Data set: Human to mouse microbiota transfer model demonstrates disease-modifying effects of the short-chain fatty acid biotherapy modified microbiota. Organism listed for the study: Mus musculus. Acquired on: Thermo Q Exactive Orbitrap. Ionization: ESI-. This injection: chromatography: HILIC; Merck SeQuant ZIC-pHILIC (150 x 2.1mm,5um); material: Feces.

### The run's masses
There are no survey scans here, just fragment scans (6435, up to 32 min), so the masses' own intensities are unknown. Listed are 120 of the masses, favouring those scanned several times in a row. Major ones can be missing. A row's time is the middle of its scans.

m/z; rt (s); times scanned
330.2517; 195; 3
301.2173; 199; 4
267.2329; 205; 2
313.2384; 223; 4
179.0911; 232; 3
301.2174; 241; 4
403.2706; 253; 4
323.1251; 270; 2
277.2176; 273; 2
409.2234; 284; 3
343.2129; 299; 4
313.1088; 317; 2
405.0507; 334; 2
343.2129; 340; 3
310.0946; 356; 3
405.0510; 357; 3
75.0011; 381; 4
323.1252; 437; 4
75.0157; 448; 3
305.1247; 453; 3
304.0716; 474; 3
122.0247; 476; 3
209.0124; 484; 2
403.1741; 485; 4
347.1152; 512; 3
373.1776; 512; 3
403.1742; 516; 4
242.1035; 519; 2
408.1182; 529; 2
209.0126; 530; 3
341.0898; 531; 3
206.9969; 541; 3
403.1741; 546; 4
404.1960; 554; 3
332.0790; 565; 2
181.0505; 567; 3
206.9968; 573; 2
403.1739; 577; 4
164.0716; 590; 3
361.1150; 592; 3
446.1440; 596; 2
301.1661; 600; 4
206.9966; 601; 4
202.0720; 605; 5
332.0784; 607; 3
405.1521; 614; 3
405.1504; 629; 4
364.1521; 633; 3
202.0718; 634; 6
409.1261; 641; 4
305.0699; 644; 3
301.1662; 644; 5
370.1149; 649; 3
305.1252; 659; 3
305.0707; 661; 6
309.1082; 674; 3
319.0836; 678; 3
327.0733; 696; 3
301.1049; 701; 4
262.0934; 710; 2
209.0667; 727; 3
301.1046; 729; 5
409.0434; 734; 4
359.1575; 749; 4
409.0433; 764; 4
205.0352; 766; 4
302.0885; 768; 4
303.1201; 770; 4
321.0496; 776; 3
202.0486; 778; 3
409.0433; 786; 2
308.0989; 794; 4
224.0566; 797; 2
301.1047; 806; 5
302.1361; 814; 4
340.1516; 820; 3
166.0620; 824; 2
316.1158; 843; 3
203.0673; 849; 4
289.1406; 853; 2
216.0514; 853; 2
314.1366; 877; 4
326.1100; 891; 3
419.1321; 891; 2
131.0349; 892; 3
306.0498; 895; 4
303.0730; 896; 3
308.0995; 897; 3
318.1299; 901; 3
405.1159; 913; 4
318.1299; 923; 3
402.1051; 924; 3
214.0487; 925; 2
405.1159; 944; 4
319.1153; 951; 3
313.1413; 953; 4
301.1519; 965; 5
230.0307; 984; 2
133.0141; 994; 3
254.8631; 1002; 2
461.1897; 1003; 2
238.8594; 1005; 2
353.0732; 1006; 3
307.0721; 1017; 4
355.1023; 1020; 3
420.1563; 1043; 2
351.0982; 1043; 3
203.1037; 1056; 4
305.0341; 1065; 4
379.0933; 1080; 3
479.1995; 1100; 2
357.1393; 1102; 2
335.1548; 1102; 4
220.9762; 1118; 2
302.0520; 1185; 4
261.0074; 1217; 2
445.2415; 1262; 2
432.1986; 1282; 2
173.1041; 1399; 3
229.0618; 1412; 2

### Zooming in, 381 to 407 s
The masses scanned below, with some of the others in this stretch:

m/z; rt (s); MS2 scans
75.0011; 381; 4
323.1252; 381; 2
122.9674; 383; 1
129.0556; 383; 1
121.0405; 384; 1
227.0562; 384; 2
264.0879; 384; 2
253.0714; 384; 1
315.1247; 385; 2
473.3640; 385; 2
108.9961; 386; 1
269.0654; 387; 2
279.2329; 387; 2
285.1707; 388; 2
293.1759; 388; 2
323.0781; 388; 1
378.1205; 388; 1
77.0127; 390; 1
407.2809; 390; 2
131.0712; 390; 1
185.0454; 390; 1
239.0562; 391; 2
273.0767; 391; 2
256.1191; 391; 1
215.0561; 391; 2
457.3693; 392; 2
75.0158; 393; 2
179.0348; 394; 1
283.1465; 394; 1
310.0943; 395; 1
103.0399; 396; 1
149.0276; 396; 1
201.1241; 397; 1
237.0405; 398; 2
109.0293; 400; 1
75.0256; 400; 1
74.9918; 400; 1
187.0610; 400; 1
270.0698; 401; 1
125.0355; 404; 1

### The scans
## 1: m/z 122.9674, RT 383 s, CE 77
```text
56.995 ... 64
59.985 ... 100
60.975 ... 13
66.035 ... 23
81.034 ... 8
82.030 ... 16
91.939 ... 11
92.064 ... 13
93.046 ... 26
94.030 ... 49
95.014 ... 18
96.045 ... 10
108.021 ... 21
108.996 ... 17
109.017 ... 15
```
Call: Unassigned.

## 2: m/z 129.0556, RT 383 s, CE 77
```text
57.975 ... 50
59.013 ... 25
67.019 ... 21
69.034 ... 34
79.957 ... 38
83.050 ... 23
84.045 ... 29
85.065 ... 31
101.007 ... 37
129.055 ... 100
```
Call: Ion formula C6H9O3-; adduct and structure open.

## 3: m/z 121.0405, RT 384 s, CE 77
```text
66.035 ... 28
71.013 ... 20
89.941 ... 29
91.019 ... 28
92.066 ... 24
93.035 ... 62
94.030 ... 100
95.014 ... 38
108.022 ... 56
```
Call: C6H5N2O-; most likely C6H6N2O as [M-H]-. No structure assigned. The spectrum may be mixed.

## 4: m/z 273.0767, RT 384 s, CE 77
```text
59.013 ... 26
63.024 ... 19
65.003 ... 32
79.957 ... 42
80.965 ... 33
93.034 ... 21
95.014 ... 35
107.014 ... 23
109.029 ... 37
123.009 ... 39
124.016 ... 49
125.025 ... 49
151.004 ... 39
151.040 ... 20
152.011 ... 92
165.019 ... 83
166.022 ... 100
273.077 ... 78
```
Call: C15H13O5-; most likely C15H14O5 as [M-H]-. No structure assigned. Class: Stilbenes.
Peak assignments: 59.013 C2H3O2- | 63.024 C5H3- | 65.003 C4HO- | 93.034 C6H5O- | 95.014 C5H3O2- | 109.029 C6H5O2- | 124.016 C6H4O3-• | 125.025 C6H5O3- | 151.040 C8H7O3- | 152.011 C7H4O4-• | 165.019 C8H5O4- | 273.077 precursor

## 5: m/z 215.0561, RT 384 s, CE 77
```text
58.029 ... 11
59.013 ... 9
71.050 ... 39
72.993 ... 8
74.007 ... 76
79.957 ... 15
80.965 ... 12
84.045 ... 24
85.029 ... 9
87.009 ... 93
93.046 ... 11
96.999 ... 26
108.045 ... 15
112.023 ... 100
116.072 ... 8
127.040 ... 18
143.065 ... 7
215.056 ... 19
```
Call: C9H11O6-; most likely C9H12O6 as [M-H]-. No structure assigned. Some main peaks are unassigned, so the spectrum may be mixed. The spectrum may be mixed.

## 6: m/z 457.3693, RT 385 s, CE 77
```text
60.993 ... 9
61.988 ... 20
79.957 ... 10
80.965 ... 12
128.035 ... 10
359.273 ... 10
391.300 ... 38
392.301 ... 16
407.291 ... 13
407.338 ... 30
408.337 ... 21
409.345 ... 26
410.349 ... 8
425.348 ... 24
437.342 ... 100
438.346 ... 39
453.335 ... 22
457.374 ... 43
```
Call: Ion formula C30H49O3-; adduct and structure open.

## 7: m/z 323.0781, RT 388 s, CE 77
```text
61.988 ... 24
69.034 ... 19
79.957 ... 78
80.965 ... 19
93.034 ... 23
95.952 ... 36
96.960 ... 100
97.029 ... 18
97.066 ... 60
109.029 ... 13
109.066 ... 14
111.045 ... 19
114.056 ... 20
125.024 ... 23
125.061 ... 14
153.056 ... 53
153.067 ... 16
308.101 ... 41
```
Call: Small ions: 153.067 C7H9N2O2-, 153.056 C8H9O3-, 125.061 C7H9O2-, 125.024 C6H5O3-, 114.056 C5H8NO2-, 111.045 C6H7O2-, 109.066 C7H9O-, 109.029 C6H5O2-, 97.066 C6H9O-, 97.029 C5H5O2-, 93.034 C6H5O-, 69.034 C4H5O-.

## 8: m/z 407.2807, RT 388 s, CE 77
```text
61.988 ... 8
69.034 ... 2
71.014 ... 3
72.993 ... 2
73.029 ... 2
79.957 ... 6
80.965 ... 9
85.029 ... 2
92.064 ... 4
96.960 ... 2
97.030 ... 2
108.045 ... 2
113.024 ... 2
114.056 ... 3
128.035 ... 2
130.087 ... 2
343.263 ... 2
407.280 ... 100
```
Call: Best ion formula, uncertain: C24H39O5-.

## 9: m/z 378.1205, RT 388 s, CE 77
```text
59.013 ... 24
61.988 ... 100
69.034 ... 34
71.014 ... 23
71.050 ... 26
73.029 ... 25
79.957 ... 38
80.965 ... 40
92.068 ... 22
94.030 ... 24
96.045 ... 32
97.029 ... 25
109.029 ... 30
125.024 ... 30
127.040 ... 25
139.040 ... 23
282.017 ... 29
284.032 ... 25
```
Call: Ranked ion formulas (unconfirmed): C19H24NO3S2-, score 0.15. Small ions: 139.040 C7H7O3-, 127.040 C6H7O3-, 125.024 C6H5O3-, 109.029 C6H5O2-, 97.029 C5H5O2-, 96.045 C5H6NO-, 94.030 C5H4NO-, 73.029 C3H5O2-, 71.050 C4H7O-, 71.014 C3H3O2-, 69.034 C4H5O-, 59.013 C2H3O2-.

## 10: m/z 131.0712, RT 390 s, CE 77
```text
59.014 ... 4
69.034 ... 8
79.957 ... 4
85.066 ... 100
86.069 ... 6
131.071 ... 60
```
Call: Ion formula C6H11O3-; adduct and structure open.
Peak assignments: 59.014 C2H3O2- | 69.034 C4H5O- | 85.066 C5H9O- | 131.071 precursor

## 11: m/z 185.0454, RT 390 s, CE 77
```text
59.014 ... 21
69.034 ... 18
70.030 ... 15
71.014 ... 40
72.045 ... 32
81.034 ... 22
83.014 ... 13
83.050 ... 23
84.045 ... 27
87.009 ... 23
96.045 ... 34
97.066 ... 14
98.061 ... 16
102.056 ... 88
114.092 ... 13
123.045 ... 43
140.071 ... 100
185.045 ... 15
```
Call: Best ion formula, uncertain: C8H9O5-. Some main peaks are unassigned, so the spectrum may be mixed.

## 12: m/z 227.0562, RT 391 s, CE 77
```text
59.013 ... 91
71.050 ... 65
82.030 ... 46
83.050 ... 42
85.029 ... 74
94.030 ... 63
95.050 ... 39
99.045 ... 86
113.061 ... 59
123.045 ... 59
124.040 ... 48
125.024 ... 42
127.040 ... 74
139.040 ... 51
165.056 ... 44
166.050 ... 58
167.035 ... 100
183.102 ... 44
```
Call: Ion formula C10H11O6-; adduct and structure open.
Peak assignments: 59.013 C2H3O2- | 71.050 C4H7O- | 83.050 C5H7O- | 85.029 C4H5O2- | 95.050 C6H7O- | 99.045 C5H7O2- | 113.061 C6H9O2- | 123.045 C7H7O2- | 125.024 C6H5O3- | 127.040 C6H7O3- | 139.040 C7H7O3- | 165.056 C9H9O3- | 167.035 C8H7O4-

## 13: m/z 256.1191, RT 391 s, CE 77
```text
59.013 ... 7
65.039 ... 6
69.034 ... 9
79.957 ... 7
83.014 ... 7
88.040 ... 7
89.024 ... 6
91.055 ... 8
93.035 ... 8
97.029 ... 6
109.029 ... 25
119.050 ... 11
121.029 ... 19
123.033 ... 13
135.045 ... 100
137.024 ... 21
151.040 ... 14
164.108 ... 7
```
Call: Best ion formula, uncertain: C12H18NO5-. The spectrum may be mixed.
Peak assignments: 59.013 C2H3O2- | 65.039 C5H5- | 69.034 C4H5O- | 83.014 C4H3O2- | 88.040 C3H6NO2- | 89.024 C3H5O3- | 91.055 C7H7- | 93.035 C6H5O- | 97.029 C5H5O2- | 109.029 C6H5O2- | 119.050 C8H7O- | 121.029 C7H5O2- | 123.033 C6H5NO2-• | 135.045 C8H7O2- | 137.024 C7H5O3- | 151.040 C8H7O3- | 164.108 C10H14NO-

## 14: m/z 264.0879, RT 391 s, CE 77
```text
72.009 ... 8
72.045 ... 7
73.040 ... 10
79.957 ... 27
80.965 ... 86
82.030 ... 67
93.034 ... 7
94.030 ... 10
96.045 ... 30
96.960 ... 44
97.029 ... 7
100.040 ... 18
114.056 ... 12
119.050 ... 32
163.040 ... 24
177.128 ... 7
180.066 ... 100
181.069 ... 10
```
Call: C13H14NO5-; most likely C13H15NO5 as [M-H]-. No structure assigned.
Peak assignments: 72.009 C2H2NO2- | 72.045 C3H6NO- | 82.030 C4H4NO- | 93.034 C6H5O- | 94.030 C5H4NO- | 96.045 C5H6NO- | 97.029 C5H5O2- | 100.040 C4H6NO2- | 114.056 C5H8NO2- | 119.050 C8H7O- | 163.040 C9H7O3- | 180.066 C9H10NO3-
Candidates for C13H15NO5 [M-H]-, with the chance of each: O=CCCC(=O)NC(Cc1ccc(O)cc1)C(=O)O (in silico): 0.12 | not listed: 0.88

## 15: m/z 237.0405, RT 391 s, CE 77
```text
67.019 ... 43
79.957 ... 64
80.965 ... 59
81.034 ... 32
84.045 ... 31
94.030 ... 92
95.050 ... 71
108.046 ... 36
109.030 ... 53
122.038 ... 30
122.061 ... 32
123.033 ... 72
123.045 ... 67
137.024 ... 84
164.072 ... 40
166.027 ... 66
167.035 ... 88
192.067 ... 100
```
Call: C11H9O6-; most likely C11H10O6 as [M-H]-. No structure assigned.

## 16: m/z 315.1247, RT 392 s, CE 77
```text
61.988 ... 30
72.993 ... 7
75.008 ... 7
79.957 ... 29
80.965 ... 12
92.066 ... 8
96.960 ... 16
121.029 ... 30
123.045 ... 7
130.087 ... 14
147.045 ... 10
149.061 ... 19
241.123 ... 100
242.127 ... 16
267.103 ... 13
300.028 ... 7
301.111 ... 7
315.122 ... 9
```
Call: Precursor loses C2H2O3 to 241.123. Small ions: 130.087 C6H12NO2-, 123.045 C7H7O2-, 75.008 C2H3O3-, 72.993 C2HO3-.

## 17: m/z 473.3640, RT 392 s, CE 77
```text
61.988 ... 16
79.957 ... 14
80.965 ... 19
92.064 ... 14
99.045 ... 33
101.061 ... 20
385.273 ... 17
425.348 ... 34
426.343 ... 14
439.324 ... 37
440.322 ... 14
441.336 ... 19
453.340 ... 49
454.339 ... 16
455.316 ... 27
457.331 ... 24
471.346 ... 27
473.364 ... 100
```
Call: Ion formula C30H49O4-; adduct and structure open.

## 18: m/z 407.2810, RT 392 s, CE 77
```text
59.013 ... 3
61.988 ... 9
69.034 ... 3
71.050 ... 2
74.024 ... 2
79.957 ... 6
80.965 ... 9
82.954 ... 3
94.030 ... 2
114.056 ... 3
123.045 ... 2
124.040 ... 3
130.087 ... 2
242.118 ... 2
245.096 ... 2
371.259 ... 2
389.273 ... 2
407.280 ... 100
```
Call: Best ion formula, uncertain: C24H39O5-. This scan alone may not settle the call.

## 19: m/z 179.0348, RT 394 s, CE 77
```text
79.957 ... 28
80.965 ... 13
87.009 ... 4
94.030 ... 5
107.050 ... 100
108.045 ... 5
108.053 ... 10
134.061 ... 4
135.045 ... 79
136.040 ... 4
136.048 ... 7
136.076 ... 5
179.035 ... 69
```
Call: C9H7O4-; most likely C9H8O4 as [M-H]-. No structure assigned.
Peak assignments: 87.009 C3H3O3- | 107.050 C7H7O- | 135.045 C8H7O2- | 179.035 precursor

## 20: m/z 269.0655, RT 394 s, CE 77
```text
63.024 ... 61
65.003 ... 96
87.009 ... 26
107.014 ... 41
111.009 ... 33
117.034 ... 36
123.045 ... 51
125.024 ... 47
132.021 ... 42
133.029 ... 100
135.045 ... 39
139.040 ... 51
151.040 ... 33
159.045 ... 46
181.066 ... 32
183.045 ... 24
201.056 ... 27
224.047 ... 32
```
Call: Best ion formula, uncertain: C12H13O7-. The spectrum may be mixed.
Peak assignments: 63.024 C5H3- | 65.003 C4HO- | 87.009 C3H3O3- | 111.009 C5H3O3- | 117.034 C8H5O- | 123.045 C7H7O2- | 125.024 C6H5O3- | 133.029 C8H5O2- | 135.045 C8H7O2- | 139.040 C7H7O3- | 151.040 C8H7O3- | 159.045 C10H7O2-

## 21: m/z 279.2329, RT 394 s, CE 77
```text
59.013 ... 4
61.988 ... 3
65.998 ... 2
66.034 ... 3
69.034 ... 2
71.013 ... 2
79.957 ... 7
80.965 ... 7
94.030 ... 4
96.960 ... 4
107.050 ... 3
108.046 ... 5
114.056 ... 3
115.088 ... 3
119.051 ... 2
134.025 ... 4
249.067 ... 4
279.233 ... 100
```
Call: Ion formula C18H31O2-; adduct and structure open.

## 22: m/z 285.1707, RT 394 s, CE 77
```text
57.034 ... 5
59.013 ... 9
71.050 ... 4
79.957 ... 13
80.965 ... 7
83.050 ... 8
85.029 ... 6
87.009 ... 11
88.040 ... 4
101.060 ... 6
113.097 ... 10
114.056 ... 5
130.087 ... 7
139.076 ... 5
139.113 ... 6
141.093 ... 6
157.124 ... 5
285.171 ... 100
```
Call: C15H25O5-; most likely C15H26O5 as [M-H]-. No structure assigned.
Peak assignments: 57.034 C3H5O- | 59.013 C2H3O2- | 71.050 C4H7O- | 83.050 C5H7O- | 85.029 C4H5O2- | 87.009 C3H3O3- | 101.060 C5H9O2- | 113.097 C7H13O- | 139.076 C8H11O2- | 139.113 C9H15O- | 141.093 C8H13O2- | 157.124 C9H17O2- | 285.171 precursor

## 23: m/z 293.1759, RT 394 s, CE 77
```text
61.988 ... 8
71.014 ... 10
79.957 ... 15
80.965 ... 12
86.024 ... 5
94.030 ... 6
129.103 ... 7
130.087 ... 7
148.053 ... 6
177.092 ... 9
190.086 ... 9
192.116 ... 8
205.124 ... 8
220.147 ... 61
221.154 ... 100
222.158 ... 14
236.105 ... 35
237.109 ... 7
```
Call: Tentatively CC(C)(C)C1=CC(O)(CCC(=O)O)C=C(C(C)(C)C)C1=O (C17H26O4, [M-H]-).
Peak assignments: 71.014 C3H3O2- | 177.092 C11H13O2- | 205.124 C13H17O2- | 220.147 C14H20O2-• | 221.154 C14H21O2- | 236.105 C13H16O4-•
Candidates for C17H26O4 [M-H]-, with the chance of each: CC(C)(C)C1=CC(O)(CCC(=O)O)C=C(C(C)(C)C)C1=O: 0.52 | not listed: 0.48

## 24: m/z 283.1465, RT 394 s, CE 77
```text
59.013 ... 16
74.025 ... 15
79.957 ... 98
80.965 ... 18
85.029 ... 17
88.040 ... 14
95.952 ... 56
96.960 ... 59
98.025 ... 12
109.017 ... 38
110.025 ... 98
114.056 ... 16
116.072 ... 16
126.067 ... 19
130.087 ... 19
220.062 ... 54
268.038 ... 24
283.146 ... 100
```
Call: Small ions: 130.087 C6H12NO2-, 116.072 C5H10NO2-, 110.025 C5H4NO2-, 98.025 C4H4NO2-, 88.040 C3H6NO2-, 85.029 C4H5O2-, 74.025 C2H4NO2-, 59.013 C2H3O2-. The spectrum may be mixed.

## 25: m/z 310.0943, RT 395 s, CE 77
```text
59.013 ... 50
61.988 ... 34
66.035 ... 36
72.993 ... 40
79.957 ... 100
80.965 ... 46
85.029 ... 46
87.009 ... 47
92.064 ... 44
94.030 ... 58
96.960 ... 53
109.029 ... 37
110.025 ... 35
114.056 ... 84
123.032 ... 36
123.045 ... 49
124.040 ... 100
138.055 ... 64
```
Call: Best ion formula, uncertain: C14H16NO7-. Another ion of the same compound would help confirm this.
Peak assignments: 59.013 C2H3O2- | 66.035 C4H4N- | 72.993 C2HO3- | 85.029 C4H5O2- | 87.009 C3H3O3- | 92.064 C7H8-• | 94.030 C5H4NO- | 109.029 C6H5O2- | 110.025 C5H4NO2- | 114.056 C5H8NO2- | 123.032 C6H5NO2-• | 123.045 C7H7O2- | 124.040 C6H6NO2- | 138.055 C7H8NO2-

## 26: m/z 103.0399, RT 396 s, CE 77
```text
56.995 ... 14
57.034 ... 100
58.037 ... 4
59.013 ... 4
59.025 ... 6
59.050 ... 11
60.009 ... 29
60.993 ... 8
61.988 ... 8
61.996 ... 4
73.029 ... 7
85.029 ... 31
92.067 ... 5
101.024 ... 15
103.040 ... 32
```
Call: Ion formula C4H7O3-; adduct and structure open.
Peak assignments: 57.034 C3H5O- | 59.013 C2H3O2- | 59.050 C3H7O- | 60.993 CHO3- | 73.029 C3H5O2- | 85.029 C4H5O2- | 103.040 precursor

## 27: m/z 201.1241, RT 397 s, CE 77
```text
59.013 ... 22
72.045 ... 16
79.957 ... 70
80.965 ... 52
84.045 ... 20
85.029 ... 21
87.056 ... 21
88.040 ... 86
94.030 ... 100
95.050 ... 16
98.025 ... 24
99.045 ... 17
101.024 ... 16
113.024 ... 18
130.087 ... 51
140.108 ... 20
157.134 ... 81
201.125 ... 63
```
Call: C9H17N2O3-; most likely C9H18N2O3 as [M-H]-. No structure assigned. Class: Carboxylic acids and derivatives.
Peak assignments: 59.013 C2H3O2- | 72.045 C3H6NO- | 84.045 C4H6NO- | 85.029 C4H5O2- | 87.056 C3H7N2O- | 88.040 C3H6NO2- | 94.030 C5H4NO- | 95.050 C6H7O- | 98.025 C4H4NO2- | 99.045 C5H7O2- | 101.024 C4H5O3- | 113.024 C5H5O3- | 130.087 C6H12NO2- | 140.108 C8H14NO- | 157.134 C8H17N2O- | 201.125 precursor

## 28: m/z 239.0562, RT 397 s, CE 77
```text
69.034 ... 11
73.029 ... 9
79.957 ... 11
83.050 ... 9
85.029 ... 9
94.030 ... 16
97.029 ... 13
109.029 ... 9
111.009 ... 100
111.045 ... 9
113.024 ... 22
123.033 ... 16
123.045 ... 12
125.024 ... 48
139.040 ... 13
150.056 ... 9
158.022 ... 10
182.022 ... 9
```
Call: Best ion formula, uncertain: C11H11O6-.
Peak assignments: 69.034 C4H5O- | 73.029 C3H5O2- | 83.050 C5H7O- | 85.029 C4H5O2- | 97.029 C5H5O2- | 109.029 C6H5O2- | 111.009 C5H3O3- | 111.045 C6H7O2- | 113.024 C5H5O3- | 123.045 C7H7O2- | 125.024 C6H5O3- | 139.040 C7H7O3- | 158.022 C6H6O5-•

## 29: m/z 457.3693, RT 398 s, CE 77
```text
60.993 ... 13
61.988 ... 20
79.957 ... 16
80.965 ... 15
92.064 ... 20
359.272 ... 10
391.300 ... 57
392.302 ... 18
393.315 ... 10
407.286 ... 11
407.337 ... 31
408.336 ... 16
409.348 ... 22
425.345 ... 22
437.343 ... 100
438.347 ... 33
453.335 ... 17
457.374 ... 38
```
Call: Ion formula C30H49O3-; adduct and structure open.

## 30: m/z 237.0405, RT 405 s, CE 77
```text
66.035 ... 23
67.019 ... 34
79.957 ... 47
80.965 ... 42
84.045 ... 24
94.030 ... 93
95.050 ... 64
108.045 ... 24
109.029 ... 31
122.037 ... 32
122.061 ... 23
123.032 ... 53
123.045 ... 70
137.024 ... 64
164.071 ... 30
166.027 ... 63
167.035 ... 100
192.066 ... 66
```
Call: C11H9O6-; most likely C11H10O6 as [M-H]-. No structure assigned.

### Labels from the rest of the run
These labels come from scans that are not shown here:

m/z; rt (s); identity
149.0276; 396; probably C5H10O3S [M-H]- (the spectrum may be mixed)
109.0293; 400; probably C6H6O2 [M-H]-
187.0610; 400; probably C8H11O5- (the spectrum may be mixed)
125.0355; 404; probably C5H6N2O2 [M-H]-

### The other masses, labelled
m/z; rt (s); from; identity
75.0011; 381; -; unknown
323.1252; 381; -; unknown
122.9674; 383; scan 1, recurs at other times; unknown (perhaps background, or a peak's tail)
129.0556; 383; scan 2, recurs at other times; probably C6H9O3- (perhaps background, or a peak's tail)
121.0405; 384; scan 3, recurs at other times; probably C6H6N2O [M-H]- (the spectrum may be mixed) (perhaps background, or a peak's tail)
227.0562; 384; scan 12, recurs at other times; C10H11O6- (perhaps background, or a peak's tail)
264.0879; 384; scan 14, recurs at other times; probably C13H15NO5 [M-H]- (perhaps background, or a peak's tail)
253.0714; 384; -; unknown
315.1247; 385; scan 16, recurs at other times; unknown (perhaps background, or a peak's tail)
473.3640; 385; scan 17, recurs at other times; probably C30H49O4- (perhaps background, or a peak's tail)
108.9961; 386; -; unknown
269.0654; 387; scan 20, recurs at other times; tentatively C12H13O7- (the spectrum may be mixed) (perhaps background, or a peak's tail)
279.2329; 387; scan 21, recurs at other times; probably C18H31O2- (perhaps background, or a peak's tail)
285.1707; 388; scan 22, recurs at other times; probably C15H26O5 [M-H]- (perhaps background, or a peak's tail)
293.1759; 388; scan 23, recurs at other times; tentatively CC(C)(C)C1=CC(O)(CCC(=O)O)C=C(C(C)(C)C)C1=O, C17H26O4 [M-H]-, usually a lab contaminant (perhaps background, or a peak's tail)
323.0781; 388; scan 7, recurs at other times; unknown (perhaps background, or a peak's tail)
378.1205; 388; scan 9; unknown
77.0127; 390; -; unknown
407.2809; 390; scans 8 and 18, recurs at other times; tentatively C24H39O5- (perhaps background, or a peak's tail)
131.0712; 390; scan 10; C6H11O3-
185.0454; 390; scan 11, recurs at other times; tentatively C8H9O5- (the spectrum may be mixed) (perhaps background, or a peak's tail)
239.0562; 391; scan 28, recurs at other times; tentatively C11H11O6- (perhaps background, or a peak's tail)
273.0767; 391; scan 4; probably C15H14O5 [M-H]-
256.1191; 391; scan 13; tentatively C12H18NO5- (the spectrum may be mixed)
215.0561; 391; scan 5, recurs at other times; probably C9H12O6 [M-H]- (the spectrum may be mixed) (perhaps background, or a peak's tail)
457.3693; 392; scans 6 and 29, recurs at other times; probably C30H49O3- (perhaps background, or a peak's tail)
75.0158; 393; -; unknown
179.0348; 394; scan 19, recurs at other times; probably C9H8O4 [M-H]- (perhaps background, or a peak's tail)
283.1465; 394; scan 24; unknown
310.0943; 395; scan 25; tentatively C14H16NO7-
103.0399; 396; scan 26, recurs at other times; C4H7O3- (perhaps background, or a peak's tail)
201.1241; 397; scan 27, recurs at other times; probably C9H18N2O3 [M-H]- (perhaps background, or a peak's tail)
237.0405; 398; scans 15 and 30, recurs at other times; probably C11H10O6 [M-H]- (perhaps background, or a peak's tail)
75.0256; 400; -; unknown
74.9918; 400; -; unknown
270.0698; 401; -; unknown